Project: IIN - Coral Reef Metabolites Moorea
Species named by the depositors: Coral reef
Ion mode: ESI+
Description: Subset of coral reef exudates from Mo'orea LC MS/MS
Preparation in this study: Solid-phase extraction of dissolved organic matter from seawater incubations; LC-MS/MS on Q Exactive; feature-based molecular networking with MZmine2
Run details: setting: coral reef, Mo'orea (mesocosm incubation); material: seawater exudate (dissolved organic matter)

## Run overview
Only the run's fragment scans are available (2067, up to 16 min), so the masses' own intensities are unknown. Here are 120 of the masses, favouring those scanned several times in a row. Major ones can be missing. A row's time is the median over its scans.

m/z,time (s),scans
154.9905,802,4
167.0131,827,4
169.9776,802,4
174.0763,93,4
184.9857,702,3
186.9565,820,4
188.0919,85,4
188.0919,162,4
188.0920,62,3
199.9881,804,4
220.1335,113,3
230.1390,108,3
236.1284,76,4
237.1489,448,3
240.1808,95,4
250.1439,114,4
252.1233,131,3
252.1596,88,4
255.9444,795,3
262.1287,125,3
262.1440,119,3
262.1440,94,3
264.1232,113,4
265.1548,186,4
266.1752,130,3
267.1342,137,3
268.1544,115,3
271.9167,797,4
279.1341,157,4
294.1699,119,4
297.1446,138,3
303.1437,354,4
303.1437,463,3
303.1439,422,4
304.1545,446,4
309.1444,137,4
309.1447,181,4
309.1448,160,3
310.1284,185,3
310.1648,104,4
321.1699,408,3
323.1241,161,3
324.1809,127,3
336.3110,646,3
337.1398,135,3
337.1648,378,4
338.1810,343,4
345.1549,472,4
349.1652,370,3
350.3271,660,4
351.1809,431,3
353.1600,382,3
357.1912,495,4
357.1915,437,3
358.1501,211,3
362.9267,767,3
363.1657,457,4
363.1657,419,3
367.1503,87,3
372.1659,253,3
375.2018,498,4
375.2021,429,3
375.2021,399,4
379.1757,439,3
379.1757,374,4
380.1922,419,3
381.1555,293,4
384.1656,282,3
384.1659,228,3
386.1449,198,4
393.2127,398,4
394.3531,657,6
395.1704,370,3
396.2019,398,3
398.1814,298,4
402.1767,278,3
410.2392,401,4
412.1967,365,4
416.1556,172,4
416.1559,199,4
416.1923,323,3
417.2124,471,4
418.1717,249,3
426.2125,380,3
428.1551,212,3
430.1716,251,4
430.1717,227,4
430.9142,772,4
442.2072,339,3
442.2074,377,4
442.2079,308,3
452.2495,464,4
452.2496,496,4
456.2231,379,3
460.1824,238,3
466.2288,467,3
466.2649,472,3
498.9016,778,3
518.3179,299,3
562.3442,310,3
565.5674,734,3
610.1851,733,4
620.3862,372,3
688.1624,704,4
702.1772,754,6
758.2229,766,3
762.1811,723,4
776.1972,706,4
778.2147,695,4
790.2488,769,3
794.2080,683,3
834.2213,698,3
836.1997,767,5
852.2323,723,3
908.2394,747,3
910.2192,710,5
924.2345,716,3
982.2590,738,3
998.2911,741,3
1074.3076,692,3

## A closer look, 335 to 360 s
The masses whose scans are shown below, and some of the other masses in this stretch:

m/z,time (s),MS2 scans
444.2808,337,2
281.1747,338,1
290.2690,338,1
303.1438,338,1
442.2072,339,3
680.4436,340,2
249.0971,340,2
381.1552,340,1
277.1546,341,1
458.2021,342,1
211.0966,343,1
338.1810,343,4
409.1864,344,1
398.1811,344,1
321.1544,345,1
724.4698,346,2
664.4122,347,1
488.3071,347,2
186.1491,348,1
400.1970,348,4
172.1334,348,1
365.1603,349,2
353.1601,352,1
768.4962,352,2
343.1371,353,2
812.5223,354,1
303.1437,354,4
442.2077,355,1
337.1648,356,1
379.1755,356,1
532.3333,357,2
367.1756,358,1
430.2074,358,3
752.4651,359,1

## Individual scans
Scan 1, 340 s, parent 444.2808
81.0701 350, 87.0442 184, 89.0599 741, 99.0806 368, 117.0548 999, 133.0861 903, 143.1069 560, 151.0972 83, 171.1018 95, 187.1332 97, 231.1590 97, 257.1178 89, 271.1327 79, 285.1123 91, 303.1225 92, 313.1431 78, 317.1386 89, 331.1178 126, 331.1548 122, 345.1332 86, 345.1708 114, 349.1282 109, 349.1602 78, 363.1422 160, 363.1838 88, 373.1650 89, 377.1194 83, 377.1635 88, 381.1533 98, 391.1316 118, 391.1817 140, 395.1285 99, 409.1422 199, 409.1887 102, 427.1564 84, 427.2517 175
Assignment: Likely formula C19H38O10 ([M+NH4]+, ion C19H42NO10+).
Peak assignments:
- m/z 81.0701 C6H9+
- m/z 87.0442 C4H7O2+
- m/z 89.0599 C4H9O2+
- m/z 99.0806 C6H11O+
- m/z 117.0548 C5H9O3+
- m/z 133.0861 C6H13O3+
- m/z 143.1069 C8H15O2+
- m/z 151.0972 C6H15O4+
- m/z 171.1018 C9H15O3+
- m/z 187.1332 C10H19O3+
- m/z 231.1590 C12H23O4+

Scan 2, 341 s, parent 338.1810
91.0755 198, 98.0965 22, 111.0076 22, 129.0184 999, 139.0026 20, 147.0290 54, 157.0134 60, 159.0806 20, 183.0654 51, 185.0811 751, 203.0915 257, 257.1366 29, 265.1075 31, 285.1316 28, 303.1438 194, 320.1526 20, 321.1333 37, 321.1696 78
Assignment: Likely formula C14H24O8 ([M+NH4]+, ion C14H28NO8+). Likely class: Carboxylic acids and derivatives.
Peak assignments:
- m/z 91.0755 C4H11O2+
- m/z 129.0184 C5H5O4+
- m/z 147.0290 C5H7O5+ (loss of C9H21NO3)
- m/z 157.0134 C6H5O5+
- m/z 183.0654 C9H11O4+
- m/z 185.0811 C9H13O4+
- m/z 203.0915 C9H15O5+ (loss of C5H13NO3)
- m/z 303.1438 C14H23O7+ (loss of H2O + NH3)

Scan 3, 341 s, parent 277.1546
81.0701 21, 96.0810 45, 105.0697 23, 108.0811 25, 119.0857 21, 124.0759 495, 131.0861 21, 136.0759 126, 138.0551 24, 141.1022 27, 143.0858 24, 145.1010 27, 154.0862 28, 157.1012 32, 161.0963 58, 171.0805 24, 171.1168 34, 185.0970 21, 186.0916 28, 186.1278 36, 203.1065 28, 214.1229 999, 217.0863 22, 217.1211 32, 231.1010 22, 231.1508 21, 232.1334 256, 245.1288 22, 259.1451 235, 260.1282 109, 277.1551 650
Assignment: Ion formula C15H21N2O3+; adduct and structure open.
Peak assignments:
- m/z 96.0810 C6H10N+ (loss of C9H11NO3)
- m/z 124.0759 C7H10NO+ (loss of C8H11NO2)
- m/z 136.0759 C8H10NO+ (loss of C7H11NO2)
- m/z 161.0963 C11H13O+ (loss of C4H8N2O2)
- m/z 214.1229 C14H16NO+ (loss of CH5NO2)
- m/z 232.1334 C14H18NO2+ (loss of CH3NO)
- m/z 259.1451 C15H19N2O2+ (loss of H2O)
- m/z 260.1282 C15H18NO3+ (loss of NH3)
- m/z 277.1551 C15H21N2O3+ precursor

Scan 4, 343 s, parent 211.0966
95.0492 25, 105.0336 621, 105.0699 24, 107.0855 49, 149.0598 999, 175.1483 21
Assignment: Ion formula C11H15O4+; adduct and structure open. Likely class: Benzene and substituted derivatives. Possibly formed in the source.
Peak assignments:
- m/z 105.0336 C7H5O+ (loss of C4H10O3)
- m/z 107.0855 C8H11+ (loss of C3H4O4)
- m/z 149.0598 C9H9O2+ (loss of C2H6O2)

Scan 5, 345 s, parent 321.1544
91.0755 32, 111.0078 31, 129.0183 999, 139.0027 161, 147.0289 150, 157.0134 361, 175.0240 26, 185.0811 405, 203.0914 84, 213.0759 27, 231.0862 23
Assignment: Appears at about the same time as scan 2, and together they fit one molecule, C14H24O8, as [M+NH4]+ there and [M+H]+ here. That would make the ion C14H25O8+.
Peak assignments:
- m/z 129.0183 C5H5O4+ (loss of C9H20O4)
- m/z 147.0289 C5H7O5+ (loss of C9H18O3)
- m/z 157.0134 C6H5O5+
- m/z 185.0811 C9H13O4+ (loss of C5H12O4)
- m/z 203.0914 C9H15O5+ (loss of C5H10O3)

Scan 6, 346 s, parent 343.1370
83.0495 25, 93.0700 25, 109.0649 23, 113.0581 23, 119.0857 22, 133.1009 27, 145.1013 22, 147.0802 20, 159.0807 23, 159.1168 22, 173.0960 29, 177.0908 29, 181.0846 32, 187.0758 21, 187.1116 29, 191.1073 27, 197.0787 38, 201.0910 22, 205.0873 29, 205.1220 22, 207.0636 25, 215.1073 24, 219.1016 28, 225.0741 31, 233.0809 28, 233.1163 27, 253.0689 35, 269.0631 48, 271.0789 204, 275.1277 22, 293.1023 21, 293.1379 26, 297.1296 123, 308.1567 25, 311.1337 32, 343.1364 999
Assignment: Likely formula C14H24O8 ([M+Na]+, ion C14H24NaO8+).
Peak assignments:
- m/z 83.0495 C5H7O+
- m/z 93.0700 C7H9+
- m/z 109.0649 C7H9O+
- m/z 113.0581 C4H10NaO2+
- m/z 119.0857 C9H11+
- m/z 133.1009 C10H13+
- m/z 145.1013 C11H13+
- m/z 147.0802 C10H11O+
- m/z 159.0807 C11H11O+
- m/z 159.1168 C12H15+
- m/z 173.0960 C12H13O+
- m/z 177.0908 C11H13O2+
- m/z 181.0846 C8H14NaO3+ (loss of C6H10O5)
- m/z 187.0758 C12H11O2+
- m/z 187.1116 C13H15O+
- m/z 191.1073 C12H15O2+
- m/z 197.0787 C8H14NaO4+ (loss of C6H10O4)
- m/z 201.0910 C13H13O2+
- m/z 205.1220 C13H17O2+
- m/z 207.0636 C9H12NaO4+ (loss of C5H12O4)
- m/z 219.1016 C13H15O3+
- m/z 225.0741 C9H14NaO5+ (loss of C5H10O3)
- m/z 233.0809 C13H13O4+
- m/z 253.0689 C10H14NaO6+ (loss of C4H10O2)
- m/z 269.0631 C10H14NaO7+ (loss of C4H10O)
- m/z 271.0789 C10H16NaO7+ (loss of C4H8O)
- m/z 343.1364 C14H24NaO8+ precursor

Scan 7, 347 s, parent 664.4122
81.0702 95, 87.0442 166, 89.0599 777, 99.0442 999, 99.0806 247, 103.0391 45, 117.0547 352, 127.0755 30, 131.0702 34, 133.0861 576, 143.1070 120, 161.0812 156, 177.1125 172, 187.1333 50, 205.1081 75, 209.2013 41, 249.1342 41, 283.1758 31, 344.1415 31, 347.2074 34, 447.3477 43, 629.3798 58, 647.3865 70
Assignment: Likely formula C29H58O15 ([M+NH4]+, ion C29H62NO15+).
Peak assignments:
- m/z 81.0702 C6H9+
- m/z 87.0442 C4H7O2+
- m/z 89.0599 C4H9O2+
- m/z 99.0442 C5H7O2+
- m/z 99.0806 C6H11O+
- m/z 103.0391 C4H7O3+
- m/z 117.0547 C5H9O3+
- m/z 133.0861 C6H13O3+
- m/z 143.1070 C8H15O2+
- m/z 161.0812 C7H13O4+
- m/z 177.1125 C8H17O4+
- m/z 187.1333 C10H19O3+
- m/z 205.1081 C9H17O5+
- m/z 249.1342 C11H21O6+
- m/z 647.3865 C29H59O15+ (loss of NH3)

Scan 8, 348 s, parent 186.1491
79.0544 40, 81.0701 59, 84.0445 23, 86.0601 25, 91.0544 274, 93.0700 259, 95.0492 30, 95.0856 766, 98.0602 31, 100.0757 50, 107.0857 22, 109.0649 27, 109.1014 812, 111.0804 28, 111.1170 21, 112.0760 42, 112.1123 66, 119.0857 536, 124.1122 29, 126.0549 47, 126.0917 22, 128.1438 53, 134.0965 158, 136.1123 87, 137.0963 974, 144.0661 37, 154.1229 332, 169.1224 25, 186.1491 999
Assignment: Ion formula C10H20NO2+; adduct and structure open.
Peak assignments:
- m/z 79.0544 C6H7+
- m/z 81.0701 C6H9+ (loss of C4H11NO2)
- m/z 91.0544 C7H7+
- m/z 93.0700 C7H9+
- m/z 95.0856 C7H11+ (loss of C3H9NO2)
- m/z 100.0757 C5H10NO+ (loss of C5H10O)
- m/z 109.1014 C8H13+ (loss of C2H7NO2)
- m/z 112.0760 C6H10NO+ (loss of C4H10O)
- m/z 112.1123 C7H14N+ (loss of C3H6O2)
- m/z 119.0857 C9H11+
- m/z 128.1438 C8H18N+ (loss of C2H2O2)
- m/z 134.0965 C9H12N+
- m/z 136.1123 C9H14N+
- m/z 137.0963 C9H13O+
- m/z 154.1229 C9H16NO+ (loss of CH4O)
- m/z 186.1491 C10H20NO2+ precursor

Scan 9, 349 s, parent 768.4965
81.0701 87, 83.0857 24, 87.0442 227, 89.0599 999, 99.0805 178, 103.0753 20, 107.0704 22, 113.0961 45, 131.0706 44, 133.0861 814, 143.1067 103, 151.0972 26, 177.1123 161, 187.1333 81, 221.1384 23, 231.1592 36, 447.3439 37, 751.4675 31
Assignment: Likely formula C34H70O17 ([M+NH4]+, ion C34H74NO17+). Likely class: Organooxygen compounds.
Chance of each structure for C34H70O17 [M+NH4]+:
- CCC(CO)(COCCOCCOCCOCCOCCOCCOCCO)COCCOCCOCCOCCOCCOCCOCCO (in silico), p=0.07
- CCC(COCCOCCOCCOCCO)(COCCOCCOCCOCCOCCO)COCCOCCOCCOCCOCCO (in silico), p=0.04
- not listed, p=0.89
Peak assignments:
- m/z 81.0701 C6H9+
- m/z 87.0442 C4H7O2+
- m/z 89.0599 C4H9O2+
- m/z 99.0805 C6H11O+
- m/z 113.0961 C7H13O+
- m/z 131.0706 C6H11O3+
- m/z 133.0861 C6H13O3+
- m/z 143.1067 C8H15O2+
- m/z 177.1123 C8H17O4+
- m/z 187.1333 C10H19O3+

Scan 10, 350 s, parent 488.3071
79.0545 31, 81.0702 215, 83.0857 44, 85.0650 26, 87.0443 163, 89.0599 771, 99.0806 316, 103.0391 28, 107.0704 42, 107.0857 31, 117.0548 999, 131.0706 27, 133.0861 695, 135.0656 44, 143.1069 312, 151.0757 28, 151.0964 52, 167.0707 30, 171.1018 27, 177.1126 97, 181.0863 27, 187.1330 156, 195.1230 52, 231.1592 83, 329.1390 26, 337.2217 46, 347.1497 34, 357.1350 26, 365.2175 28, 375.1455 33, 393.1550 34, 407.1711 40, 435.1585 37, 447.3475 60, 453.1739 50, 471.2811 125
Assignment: Likely formula C21H42O11 ([M+NH4]+, ion C21H46NO11+).
Peak assignments:
- m/z 81.0702 C6H9+
- m/z 83.0857 C6H11+
- m/z 87.0443 C4H7O2+
- m/z 89.0599 C4H9O2+
- m/z 99.0806 C6H11O+
- m/z 107.0704 C4H11O3+
- m/z 117.0548 C5H9O3+
- m/z 133.0861 C6H13O3+
- m/z 135.0656 C5H11O4+
- m/z 143.1069 C8H15O2+
- m/z 151.0964 C6H15O4+
- m/z 177.1126 C8H17O4+
- m/z 187.1330 C10H19O3+
- m/z 195.1230 C8H19O5+
- m/z 231.1592 C12H23O4+
- m/z 337.2217 C16H33O7+ (loss of C5H13NO4)
- m/z 471.2811 C21H43O11+ (loss of NH3)

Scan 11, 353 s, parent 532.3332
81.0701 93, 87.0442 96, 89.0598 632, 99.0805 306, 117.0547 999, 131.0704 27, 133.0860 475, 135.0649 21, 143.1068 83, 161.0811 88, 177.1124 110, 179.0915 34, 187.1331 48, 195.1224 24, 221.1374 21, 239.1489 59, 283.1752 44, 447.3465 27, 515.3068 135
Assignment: Likely formula C23H46O12 ([M+NH4]+, ion C23H50NO12+).
Peak assignments:
- m/z 81.0701 C6H9+
- m/z 87.0442 C4H7O2+
- m/z 89.0598 C4H9O2+
- m/z 99.0805 C6H11O+
- m/z 117.0547 C5H9O3+
- m/z 133.0860 C6H13O3+
- m/z 143.1068 C8H15O2+
- m/z 161.0811 C7H13O4+
- m/z 177.1124 C8H17O4+
- m/z 187.1331 C10H19O3+
- m/z 239.1489 C10H23O6+
- m/z 283.1752 C12H27O7+
- m/z 515.3068 C23H47O12+ (loss of NH3)

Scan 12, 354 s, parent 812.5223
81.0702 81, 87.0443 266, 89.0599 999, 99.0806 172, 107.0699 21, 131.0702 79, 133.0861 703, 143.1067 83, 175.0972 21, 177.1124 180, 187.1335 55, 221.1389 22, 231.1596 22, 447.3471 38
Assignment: Likely formula C36H74O18 ([M+NH4]+, ion C36H78NO18+). Likely class: Organooxygen compounds.
Peak assignments:
- m/z 81.0702 C6H9+
- m/z 87.0443 C4H7O2+
- m/z 89.0599 C4H9O2+
- m/z 99.0806 C6H11O+
- m/z 131.0702 C6H11O3+
- m/z 133.0861 C6H13O3+
- m/z 143.1067 C8H15O2+
- m/z 177.1124 C8H17O4+
- m/z 187.1335 C10H19O3+

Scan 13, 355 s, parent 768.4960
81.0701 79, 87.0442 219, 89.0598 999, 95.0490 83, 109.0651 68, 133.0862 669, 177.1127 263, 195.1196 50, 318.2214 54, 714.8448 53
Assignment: Likely formula C34H70O17 ([M+NH4]+, ion C34H74NO17+). Likely class: Organooxygen compounds.
Chance of each structure for C34H70O17 [M+NH4]+:
- CCC(CO)(COCCOCCOCCOCCOCCOCCOCCO)COCCOCCOCCOCCOCCOCCOCCO (in silico), p=0.07
- CCC(COCCOCCOCCOCCO)(COCCOCCOCCOCCOCCO)COCCOCCOCCOCCOCCO (in silico), p=0.04
- not listed, p=0.89
Peak assignments:
- m/z 81.0701 C6H9+
- m/z 87.0442 C4H7O2+
- m/z 89.0598 C4H9O2+
- m/z 95.0490 C6H7O+
- m/z 109.0651 C7H9O+
- m/z 133.0862 C6H13O3+
- m/z 177.1127 C8H17O4+
- m/z 318.2214 C23H28N+

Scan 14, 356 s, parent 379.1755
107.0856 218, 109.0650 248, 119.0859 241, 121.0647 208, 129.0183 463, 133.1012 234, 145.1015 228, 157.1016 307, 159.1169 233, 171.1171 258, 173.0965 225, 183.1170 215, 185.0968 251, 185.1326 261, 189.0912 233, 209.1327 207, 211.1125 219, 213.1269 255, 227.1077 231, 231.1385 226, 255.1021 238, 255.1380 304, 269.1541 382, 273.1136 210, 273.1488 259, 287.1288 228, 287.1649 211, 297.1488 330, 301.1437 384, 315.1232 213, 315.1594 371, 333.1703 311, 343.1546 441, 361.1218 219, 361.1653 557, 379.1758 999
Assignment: Ion formula C20H27O7+; adduct and structure open.
Peak assignments:
- m/z 107.0856 C8H11+
- m/z 109.0650 C7H9O+
- m/z 119.0859 C9H11+
- m/z 121.0647 C8H9O+
- m/z 129.0183 C5H5O4+
- m/z 133.1012 C10H13+
- m/z 145.1015 C11H13+
- m/z 157.1016 C12H13+
- m/z 159.1169 C12H15+
- m/z 171.1171 C13H15+
- m/z 173.0965 C12H13O+
- m/z 183.1170 C14H15+ (loss of C6H12O7)
- m/z 185.0968 C13H13O+ (loss of C7H14O6)
- m/z 185.1326 C14H17+ (loss of C6H10O7)
- m/z 189.0912 C12H13O2+ (loss of C8H14O5)
- m/z 209.1327 C16H17+ (loss of C4H10O7)
- m/z 211.1125 C15H15O+ (loss of C5H12O6)
- m/z 213.1269 C15H17O+ (loss of C5H10O6)
- m/z 227.1077 C15H15O2+ (loss of C5H12O5)
- m/z 231.1385 C15H19O2+ (loss of C5H8O5)
- m/z 255.1380 C17H19O2+ (loss of C3H8O5)
- m/z 269.1541 C18H21O2+ (loss of C2H6O5)
- m/z 273.1488 C17H21O3+ (loss of C3H6O4)
- m/z 287.1288 C17H19O4+ (loss of C3H8O3)
- m/z 287.1649 C18H23O3+ (loss of C2H4O4)
- m/z 297.1488 C19H21O3+
- m/z 301.1437 C18H21O4+ (loss of C2H6O3)
- m/z 315.1232 C18H19O5+
- m/z 315.1594 C19H23O4+ (loss of CH2O2 + H2O)
- m/z 333.1703 C19H25O5+ (loss of CH2O2)
- m/z 343.1546 C20H23O5+ (loss of 2 H2O)
- m/z 361.1653 C20H25O6+ (loss of H2O)
- m/z 379.1758 C20H27O7+ precursor

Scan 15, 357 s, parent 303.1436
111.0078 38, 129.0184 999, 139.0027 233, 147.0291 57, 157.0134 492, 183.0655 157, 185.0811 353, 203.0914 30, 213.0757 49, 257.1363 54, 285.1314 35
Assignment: Ion formula C14H23O7+; adduct and structure open. Likely class: Carboxylic acids and derivatives.
Peak assignments:
- m/z 129.0184 C5H5O4+ (loss of C9H18O3)
- m/z 147.0291 C5H7O5+ (loss of C9H16O2)
- m/z 157.0134 C6H5O5+ (loss of C8H18O2)
- m/z 183.0655 C9H11O4+ (loss of C5H12O3)
- m/z 185.0811 C9H13O4+ (loss of C5H10O3)
- m/z 213.0757 C10H13O5+ (loss of C4H10O2)

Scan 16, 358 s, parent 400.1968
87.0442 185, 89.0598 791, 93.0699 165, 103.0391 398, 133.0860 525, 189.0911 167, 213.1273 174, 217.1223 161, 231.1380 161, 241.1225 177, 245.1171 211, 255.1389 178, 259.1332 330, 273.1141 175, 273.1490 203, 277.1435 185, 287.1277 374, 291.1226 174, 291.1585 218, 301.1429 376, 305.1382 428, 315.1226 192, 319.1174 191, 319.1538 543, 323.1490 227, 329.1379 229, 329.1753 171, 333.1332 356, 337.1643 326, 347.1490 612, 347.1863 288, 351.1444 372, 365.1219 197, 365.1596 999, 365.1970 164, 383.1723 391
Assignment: Likely formula C19H26O8 ([M+NH4]+, ion C19H30NO8+).
Peak assignments:
- m/z 87.0442 C4H7O2+
- m/z 89.0598 C4H9O2+
- m/z 93.0699 C7H9+
- m/z 103.0391 C4H7O3+
- m/z 133.0860 C6H13O3+
- m/z 189.0911 C12H13O2+
- m/z 213.1273 C15H17O+
- m/z 217.1223 C14H17O2+ (loss of C5H13NO6)
- m/z 231.1380 C15H19O2+ (loss of C4H11NO6)
- m/z 241.1225 C16H17O2+
- m/z 255.1389 C17H19O2+
- m/z 259.1332 C16H19O3+
- m/z 273.1490 C17H21O3+
- m/z 277.1435 C16H21O4+ (loss of C3H9NO4)
- m/z 287.1277 C17H19O4+
- m/z 291.1226 C16H19O5+
- m/z 291.1585 C17H23O4+ (loss of C2H7NO4)
- m/z 301.1429 C18H21O4+
- m/z 305.1382 C17H21O5+
- m/z 315.1226 C18H19O5+
- m/z 319.1174 C17H19O6+
- m/z 319.1538 C18H23O5+
- m/z 323.1490 C17H23O6+ (loss of C2H7NO2)
- m/z 329.1379 C19H21O5+
- m/z 333.1332 C18H21O6+
- m/z 337.1643 C18H25O6+ (loss of CH5NO2)
- m/z 347.1490 C19H23O6+ (loss of 2 H2O + NH3)
- m/z 351.1444 C18H23O7+
- m/z 365.1596 C19H25O7+ (loss of H2O + NH3)

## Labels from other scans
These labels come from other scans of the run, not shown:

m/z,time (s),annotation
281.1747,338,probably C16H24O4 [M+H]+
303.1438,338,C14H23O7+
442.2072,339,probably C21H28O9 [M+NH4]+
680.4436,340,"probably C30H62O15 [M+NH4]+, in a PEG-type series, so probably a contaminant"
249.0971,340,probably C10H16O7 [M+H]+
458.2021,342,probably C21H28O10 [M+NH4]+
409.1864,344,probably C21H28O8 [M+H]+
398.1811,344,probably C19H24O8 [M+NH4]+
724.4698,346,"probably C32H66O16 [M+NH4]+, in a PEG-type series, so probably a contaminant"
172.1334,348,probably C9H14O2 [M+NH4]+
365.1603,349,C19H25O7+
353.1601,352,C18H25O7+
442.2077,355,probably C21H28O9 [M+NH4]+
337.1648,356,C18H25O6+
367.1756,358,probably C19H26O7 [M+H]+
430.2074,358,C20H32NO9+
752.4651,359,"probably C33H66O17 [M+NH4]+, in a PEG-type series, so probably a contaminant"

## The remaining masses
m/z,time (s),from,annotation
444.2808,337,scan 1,"probably C19H38O10 [M+NH4]+, in a PEG-type series, so probably a contaminant"
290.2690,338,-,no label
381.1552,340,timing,probably [M+H]+ of the molecule that gives 398.1811 (C19H24O8)
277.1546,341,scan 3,C15H21N2O3+
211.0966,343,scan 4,C11H15O4+
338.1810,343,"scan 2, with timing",probably [M+NH4]+ of the molecule that gives 321.1544 (C14H24O8)
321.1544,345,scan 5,probably C14H24O8 [M+H]+
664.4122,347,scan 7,"probably C29H58O15 [M+NH4]+, in a PEG-type series, so probably a contaminant"
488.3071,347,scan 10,"probably C21H42O11 [M+NH4]+, in a PEG-type series, so probably a contaminant"
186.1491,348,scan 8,C10H20NO2+
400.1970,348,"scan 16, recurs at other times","probably C19H26O8 [M+NH4]+ (perhaps background, or a peak's tail)"
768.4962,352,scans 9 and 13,"probably C34H70O17 [M+NH4]+, in a PEG-type series, so probably a contaminant"
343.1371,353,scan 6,probably C14H24O8 [M+Na]+
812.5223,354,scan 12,"probably C36H74O18 [M+NH4]+, in a PEG-type series, so probably a contaminant"
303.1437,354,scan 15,C14H23O7+
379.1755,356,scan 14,C20H27O7+
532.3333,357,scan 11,"probably C23H46O12 [M+NH4]+, in a PEG-type series, so probably a contaminant"

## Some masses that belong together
- At 344 s, 2 masses probably come from one molecule, C19H24O8: 398.1811 [M+NH4]+ and 381.1552 [M+H]+.
- At 345 s, 2 masses probably come from one molecule, C14H24O8: 321.1544 [M+H]+ and 338.1810 [M+NH4]+.